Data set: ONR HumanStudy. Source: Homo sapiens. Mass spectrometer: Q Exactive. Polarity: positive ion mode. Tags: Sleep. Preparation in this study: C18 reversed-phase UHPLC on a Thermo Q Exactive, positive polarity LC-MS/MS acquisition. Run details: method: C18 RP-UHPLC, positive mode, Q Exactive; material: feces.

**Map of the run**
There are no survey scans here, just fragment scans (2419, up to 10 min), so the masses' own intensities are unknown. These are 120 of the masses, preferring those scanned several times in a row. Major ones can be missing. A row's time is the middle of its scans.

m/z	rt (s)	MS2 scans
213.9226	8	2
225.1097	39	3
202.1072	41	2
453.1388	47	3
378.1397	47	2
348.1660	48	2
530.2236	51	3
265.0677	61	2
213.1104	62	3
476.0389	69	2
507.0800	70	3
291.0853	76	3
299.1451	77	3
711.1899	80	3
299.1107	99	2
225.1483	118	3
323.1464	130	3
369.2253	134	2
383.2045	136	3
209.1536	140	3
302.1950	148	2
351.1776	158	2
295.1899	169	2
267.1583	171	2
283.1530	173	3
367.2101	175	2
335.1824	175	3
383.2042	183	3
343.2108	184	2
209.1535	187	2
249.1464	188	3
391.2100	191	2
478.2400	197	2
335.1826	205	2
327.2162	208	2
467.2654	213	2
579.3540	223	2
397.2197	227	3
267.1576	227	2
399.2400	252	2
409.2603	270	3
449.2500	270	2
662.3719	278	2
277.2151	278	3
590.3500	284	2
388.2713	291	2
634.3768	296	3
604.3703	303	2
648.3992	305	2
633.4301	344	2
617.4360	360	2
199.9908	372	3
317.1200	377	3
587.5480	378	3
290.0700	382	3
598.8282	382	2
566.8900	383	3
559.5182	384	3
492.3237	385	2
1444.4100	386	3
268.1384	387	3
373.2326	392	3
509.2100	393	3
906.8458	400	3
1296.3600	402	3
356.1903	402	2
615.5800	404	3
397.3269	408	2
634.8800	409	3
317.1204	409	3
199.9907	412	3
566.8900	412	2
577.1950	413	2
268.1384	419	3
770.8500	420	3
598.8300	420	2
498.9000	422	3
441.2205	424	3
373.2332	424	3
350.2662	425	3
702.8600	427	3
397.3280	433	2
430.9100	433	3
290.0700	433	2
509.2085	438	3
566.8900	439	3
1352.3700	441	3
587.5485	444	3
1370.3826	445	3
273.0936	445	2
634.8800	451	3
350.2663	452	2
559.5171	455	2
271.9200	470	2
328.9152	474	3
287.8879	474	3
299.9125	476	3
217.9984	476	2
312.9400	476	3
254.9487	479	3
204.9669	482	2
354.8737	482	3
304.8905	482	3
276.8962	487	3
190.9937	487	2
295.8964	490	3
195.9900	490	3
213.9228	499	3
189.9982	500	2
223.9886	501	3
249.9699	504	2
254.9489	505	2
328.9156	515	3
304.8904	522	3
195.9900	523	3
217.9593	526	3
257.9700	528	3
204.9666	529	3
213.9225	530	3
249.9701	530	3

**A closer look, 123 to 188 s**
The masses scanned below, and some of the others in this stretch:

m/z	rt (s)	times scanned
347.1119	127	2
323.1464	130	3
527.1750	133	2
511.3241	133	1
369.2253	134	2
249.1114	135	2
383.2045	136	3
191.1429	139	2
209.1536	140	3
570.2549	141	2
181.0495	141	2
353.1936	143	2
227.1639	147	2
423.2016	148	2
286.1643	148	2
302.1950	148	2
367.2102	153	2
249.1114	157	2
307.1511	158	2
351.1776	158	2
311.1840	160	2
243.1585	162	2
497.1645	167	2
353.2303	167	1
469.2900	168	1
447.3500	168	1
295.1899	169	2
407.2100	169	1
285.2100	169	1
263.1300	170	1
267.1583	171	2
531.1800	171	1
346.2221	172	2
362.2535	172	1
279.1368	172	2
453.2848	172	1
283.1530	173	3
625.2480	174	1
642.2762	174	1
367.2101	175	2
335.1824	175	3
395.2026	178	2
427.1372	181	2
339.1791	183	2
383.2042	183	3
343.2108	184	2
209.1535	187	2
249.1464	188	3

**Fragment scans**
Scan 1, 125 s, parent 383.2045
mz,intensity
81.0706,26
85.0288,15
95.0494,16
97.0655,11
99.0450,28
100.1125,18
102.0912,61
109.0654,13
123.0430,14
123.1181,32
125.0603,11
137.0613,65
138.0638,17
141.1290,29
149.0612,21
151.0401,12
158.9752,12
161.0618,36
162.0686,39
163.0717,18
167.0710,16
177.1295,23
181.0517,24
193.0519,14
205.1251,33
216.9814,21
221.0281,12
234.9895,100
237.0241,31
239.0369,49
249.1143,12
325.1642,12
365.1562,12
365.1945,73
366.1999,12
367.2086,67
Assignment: Neutral losses: H2O to 365.1945. Fragments with one fitting formula: 109.0654 C7H9O+, 100.1125 C6H14N+, 99.0450 C5H7O2+, 85.0288 C4H5O2+, 81.0706 C6H9+.

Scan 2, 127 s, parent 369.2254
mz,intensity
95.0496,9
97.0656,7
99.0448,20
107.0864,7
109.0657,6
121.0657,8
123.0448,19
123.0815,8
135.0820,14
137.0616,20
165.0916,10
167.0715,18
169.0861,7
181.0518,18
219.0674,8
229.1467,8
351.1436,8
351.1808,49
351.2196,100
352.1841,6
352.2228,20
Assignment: Fragments with one fitting formula: 123.0448 C7H7O2+, 121.0657 C8H9O+, 107.0864 C8H11+, 99.0448 C5H7O2+, 95.0496 C6H7O+.

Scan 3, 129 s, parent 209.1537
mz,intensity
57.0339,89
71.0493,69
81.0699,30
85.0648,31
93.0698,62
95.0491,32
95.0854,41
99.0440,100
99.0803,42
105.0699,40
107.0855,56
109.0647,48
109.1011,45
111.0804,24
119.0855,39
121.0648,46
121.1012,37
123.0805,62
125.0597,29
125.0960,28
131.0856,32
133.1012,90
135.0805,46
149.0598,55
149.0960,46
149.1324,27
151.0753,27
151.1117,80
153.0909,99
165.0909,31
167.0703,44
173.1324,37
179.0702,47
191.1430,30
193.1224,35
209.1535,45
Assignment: Neutral losses: H2O to 191.1430, 2 H2O to 173.1324, C4H8 to 153.0909, C2H4O2 to 149.1324. C13H21O2+; most likely C13H20O2 as [M+H]+. No structure assigned.

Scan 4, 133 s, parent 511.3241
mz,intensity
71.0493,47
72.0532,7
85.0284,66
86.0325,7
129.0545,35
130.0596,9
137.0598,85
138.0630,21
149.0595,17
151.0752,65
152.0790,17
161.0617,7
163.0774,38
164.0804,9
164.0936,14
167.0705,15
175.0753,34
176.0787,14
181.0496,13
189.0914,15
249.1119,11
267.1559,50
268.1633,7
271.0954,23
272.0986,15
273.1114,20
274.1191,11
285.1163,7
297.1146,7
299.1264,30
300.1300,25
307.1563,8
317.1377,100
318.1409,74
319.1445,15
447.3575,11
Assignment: Fragments with one fitting formula: 85.0284 C4H5O2+.

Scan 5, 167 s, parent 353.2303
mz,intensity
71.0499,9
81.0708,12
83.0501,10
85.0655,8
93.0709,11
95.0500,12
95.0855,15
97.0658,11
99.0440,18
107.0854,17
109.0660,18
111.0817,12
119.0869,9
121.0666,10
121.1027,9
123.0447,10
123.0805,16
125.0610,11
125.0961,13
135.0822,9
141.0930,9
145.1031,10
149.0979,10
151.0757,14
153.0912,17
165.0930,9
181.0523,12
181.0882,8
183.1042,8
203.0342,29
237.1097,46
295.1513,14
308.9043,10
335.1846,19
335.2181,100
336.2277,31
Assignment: Neutral losses: H2O to 335.2181. Fragments with one fitting formula: 107.0854 C8H11+, 95.0855 C7H11+, 95.0500 C6H7O+, 93.0709 C7H9+, 81.0708 C6H9+. Candidate ion formulas, none certain: C15H33N2O7+ 0.37; C18H34NaO5+ 0.11.

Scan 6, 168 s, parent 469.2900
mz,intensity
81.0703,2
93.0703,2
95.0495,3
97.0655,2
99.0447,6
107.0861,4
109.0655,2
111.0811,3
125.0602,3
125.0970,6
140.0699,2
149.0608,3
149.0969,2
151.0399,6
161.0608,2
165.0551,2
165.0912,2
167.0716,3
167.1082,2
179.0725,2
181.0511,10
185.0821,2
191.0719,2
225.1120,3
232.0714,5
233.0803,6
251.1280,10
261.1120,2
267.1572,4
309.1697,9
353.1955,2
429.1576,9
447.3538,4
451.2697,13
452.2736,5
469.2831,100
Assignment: Fragments with one fitting formula: 125.0602 C7H9O2+, 111.0811 C7H11O+, 109.0655 C7H9O+, 107.0861 C8H11+, 99.0447 C5H7O2+.

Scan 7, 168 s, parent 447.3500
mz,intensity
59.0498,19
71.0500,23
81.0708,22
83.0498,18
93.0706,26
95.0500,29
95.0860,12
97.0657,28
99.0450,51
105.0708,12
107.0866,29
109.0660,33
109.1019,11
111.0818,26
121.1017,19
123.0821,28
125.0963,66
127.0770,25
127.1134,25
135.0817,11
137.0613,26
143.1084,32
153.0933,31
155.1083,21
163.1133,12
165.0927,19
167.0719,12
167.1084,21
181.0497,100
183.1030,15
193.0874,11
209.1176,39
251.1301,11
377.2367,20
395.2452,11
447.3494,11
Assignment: Ion formula probably C28H47O4+. A better scan would help confirm this.

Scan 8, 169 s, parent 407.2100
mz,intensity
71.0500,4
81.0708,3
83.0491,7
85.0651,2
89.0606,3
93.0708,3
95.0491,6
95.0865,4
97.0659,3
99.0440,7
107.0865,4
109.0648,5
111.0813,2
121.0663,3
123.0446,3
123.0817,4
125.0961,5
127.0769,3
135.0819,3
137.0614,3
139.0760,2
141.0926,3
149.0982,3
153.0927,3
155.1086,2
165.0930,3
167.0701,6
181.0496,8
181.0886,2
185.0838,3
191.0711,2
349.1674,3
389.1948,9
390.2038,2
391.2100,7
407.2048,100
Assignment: Fragments with one fitting formula: 107.0865 C8H11+, 95.0865 C7H11+, 93.0708 C7H9+, 81.0708 C6H9+, 71.0500 C4H7O+.

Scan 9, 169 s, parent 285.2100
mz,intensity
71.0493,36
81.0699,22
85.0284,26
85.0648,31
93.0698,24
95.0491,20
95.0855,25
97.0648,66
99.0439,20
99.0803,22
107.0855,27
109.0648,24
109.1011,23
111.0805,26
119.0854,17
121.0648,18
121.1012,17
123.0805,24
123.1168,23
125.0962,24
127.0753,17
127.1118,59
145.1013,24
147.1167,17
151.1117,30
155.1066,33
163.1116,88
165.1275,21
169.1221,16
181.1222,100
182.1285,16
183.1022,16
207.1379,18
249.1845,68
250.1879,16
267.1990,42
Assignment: Neutral losses: H2O to 267.1990. Fragments with one fitting formula: 123.1168 C9H15+, 107.0855 C8H11+, 95.0855 C7H11+, 93.0698 C7H9+, 85.0284 C4H5O2+.

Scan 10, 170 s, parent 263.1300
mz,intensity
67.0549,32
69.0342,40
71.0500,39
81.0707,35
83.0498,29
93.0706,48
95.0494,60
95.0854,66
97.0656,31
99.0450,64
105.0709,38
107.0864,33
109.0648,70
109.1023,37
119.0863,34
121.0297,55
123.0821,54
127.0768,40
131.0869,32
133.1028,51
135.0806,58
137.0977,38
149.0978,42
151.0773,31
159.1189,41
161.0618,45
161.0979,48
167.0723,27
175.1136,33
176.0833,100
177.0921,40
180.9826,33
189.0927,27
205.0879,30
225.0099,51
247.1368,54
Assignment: Neutral losses: C5H8O4 to 131.0869. Fragments with one fitting formula: 99.0450 C5H7O2+, 95.0854 C7H11+, 93.0706 C7H9+, 71.0500 C4H7O+, 69.0342 C4H5O+.

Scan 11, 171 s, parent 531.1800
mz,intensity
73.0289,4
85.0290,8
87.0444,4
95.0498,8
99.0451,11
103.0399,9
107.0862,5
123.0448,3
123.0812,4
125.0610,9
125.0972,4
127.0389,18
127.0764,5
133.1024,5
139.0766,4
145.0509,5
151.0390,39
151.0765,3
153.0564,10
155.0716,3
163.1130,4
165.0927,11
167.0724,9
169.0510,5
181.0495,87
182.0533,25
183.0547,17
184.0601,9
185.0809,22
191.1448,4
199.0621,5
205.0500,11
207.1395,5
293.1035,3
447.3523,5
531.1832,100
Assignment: Fragments with one fitting formula: 127.0764 C7H11O2+, 107.0862 C8H11+, 99.0451 C5H7O2+, 95.0498 C6H7O+, 85.0290 C4H5O2+.

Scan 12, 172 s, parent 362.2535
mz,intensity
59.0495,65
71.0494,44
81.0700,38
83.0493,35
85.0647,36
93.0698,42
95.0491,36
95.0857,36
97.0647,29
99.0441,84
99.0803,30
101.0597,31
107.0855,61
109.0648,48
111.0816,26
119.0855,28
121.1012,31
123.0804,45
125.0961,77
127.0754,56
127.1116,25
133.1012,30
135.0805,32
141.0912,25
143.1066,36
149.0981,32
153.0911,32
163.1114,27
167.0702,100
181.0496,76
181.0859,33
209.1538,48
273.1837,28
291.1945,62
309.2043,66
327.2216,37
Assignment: C18H36NO6+; most likely C18H32O6 as [M+NH4]+. No structure assigned. A better scan would help confirm this.
Candidates for C18H32O6 [M+NH4]+, with the chance of each: delta14-10-PhytoF, CCC(O)C=CC1OC(C(O)CCCCCCCC(=O)O)CC1O (5%) | delta14-9-PhytoF, CCC(O)C=CC(O)C1CC(O)C(CCCCCCCC(=O)O)O1 (5%) | FA 18:2+4O, CCC(O)C1CC(O)C(C=CC(O)CCCCCCCC(=O)O)O1 (3%) | other (87%)

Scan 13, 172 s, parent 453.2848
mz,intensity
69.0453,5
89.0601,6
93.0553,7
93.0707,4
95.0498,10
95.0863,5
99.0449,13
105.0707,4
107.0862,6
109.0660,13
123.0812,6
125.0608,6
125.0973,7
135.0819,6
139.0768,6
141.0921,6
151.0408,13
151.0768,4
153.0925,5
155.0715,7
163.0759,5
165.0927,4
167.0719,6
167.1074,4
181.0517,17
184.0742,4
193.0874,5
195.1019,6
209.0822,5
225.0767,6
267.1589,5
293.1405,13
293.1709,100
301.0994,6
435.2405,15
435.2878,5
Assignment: Fragments with one fitting formula: 125.0608 C7H9O2+, 107.0862 C8H11+, 99.0449 C5H7O2+, 95.0498 C6H7O+, 93.0553 C3H9O3+.

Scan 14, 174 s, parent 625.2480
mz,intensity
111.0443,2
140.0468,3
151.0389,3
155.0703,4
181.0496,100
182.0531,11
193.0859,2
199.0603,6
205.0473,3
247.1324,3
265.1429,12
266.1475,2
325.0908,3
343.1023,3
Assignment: Fragments: 265.1429 C15H21O4+, 199.0603 C9H11O5+, 181.0496 C9H9O4+. [M+H]+ of C30H40O14; a weak lead is COc1cc(C(=O)OCC2OC(OC3CC4(C)COC(C)(C3)C4(O)C=CC(C)=CC(=O)O)C(O)C(O)C2O)cc(OC)c1O or something close to it.

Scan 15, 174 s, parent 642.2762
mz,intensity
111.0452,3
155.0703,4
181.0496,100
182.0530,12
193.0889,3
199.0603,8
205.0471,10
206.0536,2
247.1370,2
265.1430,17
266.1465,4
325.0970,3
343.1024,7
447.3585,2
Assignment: Appears at about the same time as scan 14, and the two masses fit one molecule, C30H40O14, as [M+H]+ there and [M+NH4]+ here. Fragments: 343.1024 C15H19O9+, 265.1430 C15H21O4+, 199.0603 C9H11O5+, 181.0496 C9H9O4+, 155.0703 C8H11O3+. [M+NH4]+ of C30H40O14; a weak lead is COc1cc(C(=O)OCC2OC(OC3CC4(C)COC(C)(C3)C4(O)C=CC(C)=CC(=O)O)C(O)C(O)C2O)cc(OC)c1O or something close to it.

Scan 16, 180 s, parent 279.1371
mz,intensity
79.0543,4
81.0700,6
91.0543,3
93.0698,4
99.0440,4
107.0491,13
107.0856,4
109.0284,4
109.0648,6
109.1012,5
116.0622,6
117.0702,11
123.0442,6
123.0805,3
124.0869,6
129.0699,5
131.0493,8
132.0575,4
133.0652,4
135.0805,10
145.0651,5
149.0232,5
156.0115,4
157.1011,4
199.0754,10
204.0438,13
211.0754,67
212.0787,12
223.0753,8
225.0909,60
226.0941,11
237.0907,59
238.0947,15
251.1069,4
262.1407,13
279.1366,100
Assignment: Neutral losses: C3H6 to 237.0907, C4H8 to 223.0753, C5H8 to 211.0754. Assigned product ions: 237.0907 C16H13O2+, 225.0909 C15H13O2+, 211.0754 C14H11O2+. [M+H]+ of C19H18O2; a weak lead is Oc1ccc2cc1Oc1ccc(cc1)CCC=CC=CC2 or something close to it.
Candidates for C19H18O2 [M+H]+, with the chance of each: Oc1ccc2cc1Oc1ccc(cc1)CCC=CC=CC2 (41%) | Oc1ccc2cc1-c1cc(ccc1O)CCC=CC=CC2 (3%) | other (56%)

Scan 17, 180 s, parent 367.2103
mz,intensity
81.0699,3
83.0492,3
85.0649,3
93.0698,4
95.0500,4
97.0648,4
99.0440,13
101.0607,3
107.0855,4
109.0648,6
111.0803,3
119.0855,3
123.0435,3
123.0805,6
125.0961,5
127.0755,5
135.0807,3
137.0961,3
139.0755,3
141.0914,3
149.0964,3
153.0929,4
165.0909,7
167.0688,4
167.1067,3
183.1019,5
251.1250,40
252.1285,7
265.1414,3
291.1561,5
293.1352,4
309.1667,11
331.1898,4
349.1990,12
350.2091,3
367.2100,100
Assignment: Comes out with scan 12, and the two masses fit one molecule, C18H32O6, as [M+NH4]+ there and [M+Na]+ here. From this scan alone: Probably not a sample metabolite as such: magnesium adduct ion, MgC16H36O5Cl+.

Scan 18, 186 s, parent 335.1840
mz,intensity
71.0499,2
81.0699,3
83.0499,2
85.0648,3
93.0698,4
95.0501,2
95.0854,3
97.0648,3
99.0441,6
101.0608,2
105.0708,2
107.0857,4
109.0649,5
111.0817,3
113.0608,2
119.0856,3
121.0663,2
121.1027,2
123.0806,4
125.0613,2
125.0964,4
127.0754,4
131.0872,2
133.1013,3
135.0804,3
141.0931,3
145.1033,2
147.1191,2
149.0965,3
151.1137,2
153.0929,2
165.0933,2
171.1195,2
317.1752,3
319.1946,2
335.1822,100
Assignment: C17H28NaO5+; most likely C17H28O5 as [M+Na]+. No structure assigned. A better scan would help confirm this.

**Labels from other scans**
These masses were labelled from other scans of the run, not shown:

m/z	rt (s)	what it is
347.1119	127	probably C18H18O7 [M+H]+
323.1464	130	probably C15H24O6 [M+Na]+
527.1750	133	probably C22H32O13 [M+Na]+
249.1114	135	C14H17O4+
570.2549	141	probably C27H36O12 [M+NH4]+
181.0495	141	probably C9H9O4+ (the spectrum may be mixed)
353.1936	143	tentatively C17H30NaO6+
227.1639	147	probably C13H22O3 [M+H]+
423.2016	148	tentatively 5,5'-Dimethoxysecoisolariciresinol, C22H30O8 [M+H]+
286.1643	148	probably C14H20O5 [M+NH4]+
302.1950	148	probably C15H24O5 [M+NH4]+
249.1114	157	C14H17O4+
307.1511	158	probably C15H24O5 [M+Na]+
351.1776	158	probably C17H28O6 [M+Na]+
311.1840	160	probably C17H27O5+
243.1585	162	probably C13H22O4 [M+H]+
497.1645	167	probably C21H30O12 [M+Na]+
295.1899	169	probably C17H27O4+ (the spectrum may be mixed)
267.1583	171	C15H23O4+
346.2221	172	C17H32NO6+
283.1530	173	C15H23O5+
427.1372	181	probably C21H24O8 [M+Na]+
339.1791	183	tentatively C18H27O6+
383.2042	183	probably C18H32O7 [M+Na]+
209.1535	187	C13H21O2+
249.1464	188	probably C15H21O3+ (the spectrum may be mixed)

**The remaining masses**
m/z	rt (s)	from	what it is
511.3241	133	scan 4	unlabelled
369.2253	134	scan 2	unlabelled
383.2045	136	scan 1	unlabelled
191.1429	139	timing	probably [M+H-H2O]+ of the molecule that gives 209.1536 (C13H20O2)
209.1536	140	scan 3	probably C13H20O2 [M+H]+
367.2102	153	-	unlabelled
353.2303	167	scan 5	unlabelled
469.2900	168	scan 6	unlabelled
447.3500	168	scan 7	tentatively C28H47O4+
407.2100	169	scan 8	unlabelled
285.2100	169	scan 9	unlabelled
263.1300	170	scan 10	unlabelled
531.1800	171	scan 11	unlabelled
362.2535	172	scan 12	probably C18H32O6 [M+NH4]+
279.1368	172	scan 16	tentatively Oc1ccc2cc1Oc1ccc(cc1)CCC=CC=CC2 or an isomer, C19H18O2 [M+H]+
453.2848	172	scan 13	unlabelled
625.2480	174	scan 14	tentatively COc1cc(C(=O)OCC2OC(OC3CC4(C)COC(C)(C3)C4(O)C=CC(C)=CC(=O)O)C(O)C(O)C2O)cc(OC)c1O or an isomer, C30H40O14 [M+H]+
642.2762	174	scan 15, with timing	probably [M+NH4]+ of the molecule that gives 625.2480 (C30H40O14)
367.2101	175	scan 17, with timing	probably [M+Na]+ of the molecule that gives 362.2535 (C18H32O6)
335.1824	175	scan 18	probably C17H28O5 [M+Na]+
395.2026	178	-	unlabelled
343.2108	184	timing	probably [M+H-H2O]+ of the molecule that gives 383.2042 (C18H32O7)

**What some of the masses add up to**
- At 140 s, 2 masses probably come from one molecule, C13H20O2: 209.1536 [M+H]+ and 191.1429 [M+H-H2O]+.
- At 172 s, 2 masses probably come from one molecule, C18H32O6: 362.2535 [M+NH4]+ and 367.2101 [M+Na]+.
- At 174 s, 2 masses probably come from one molecule, tentatively COc1cc(C(=O)OCC2OC(OC3CC4(C)COC(C)(C3)C4(O)C=CC(C)=CC(=O)O)C(O)C(O)C2O)cc(OC)c1O or an isomer (C30H40O14): 625.2480 [M+H]+ and 642.2762 [M+NH4]+.
- At 183 s, 2 masses probably come from one molecule, C18H32O7: 383.2042 [M+Na]+ and 343.2108 [M+H-H2O]+.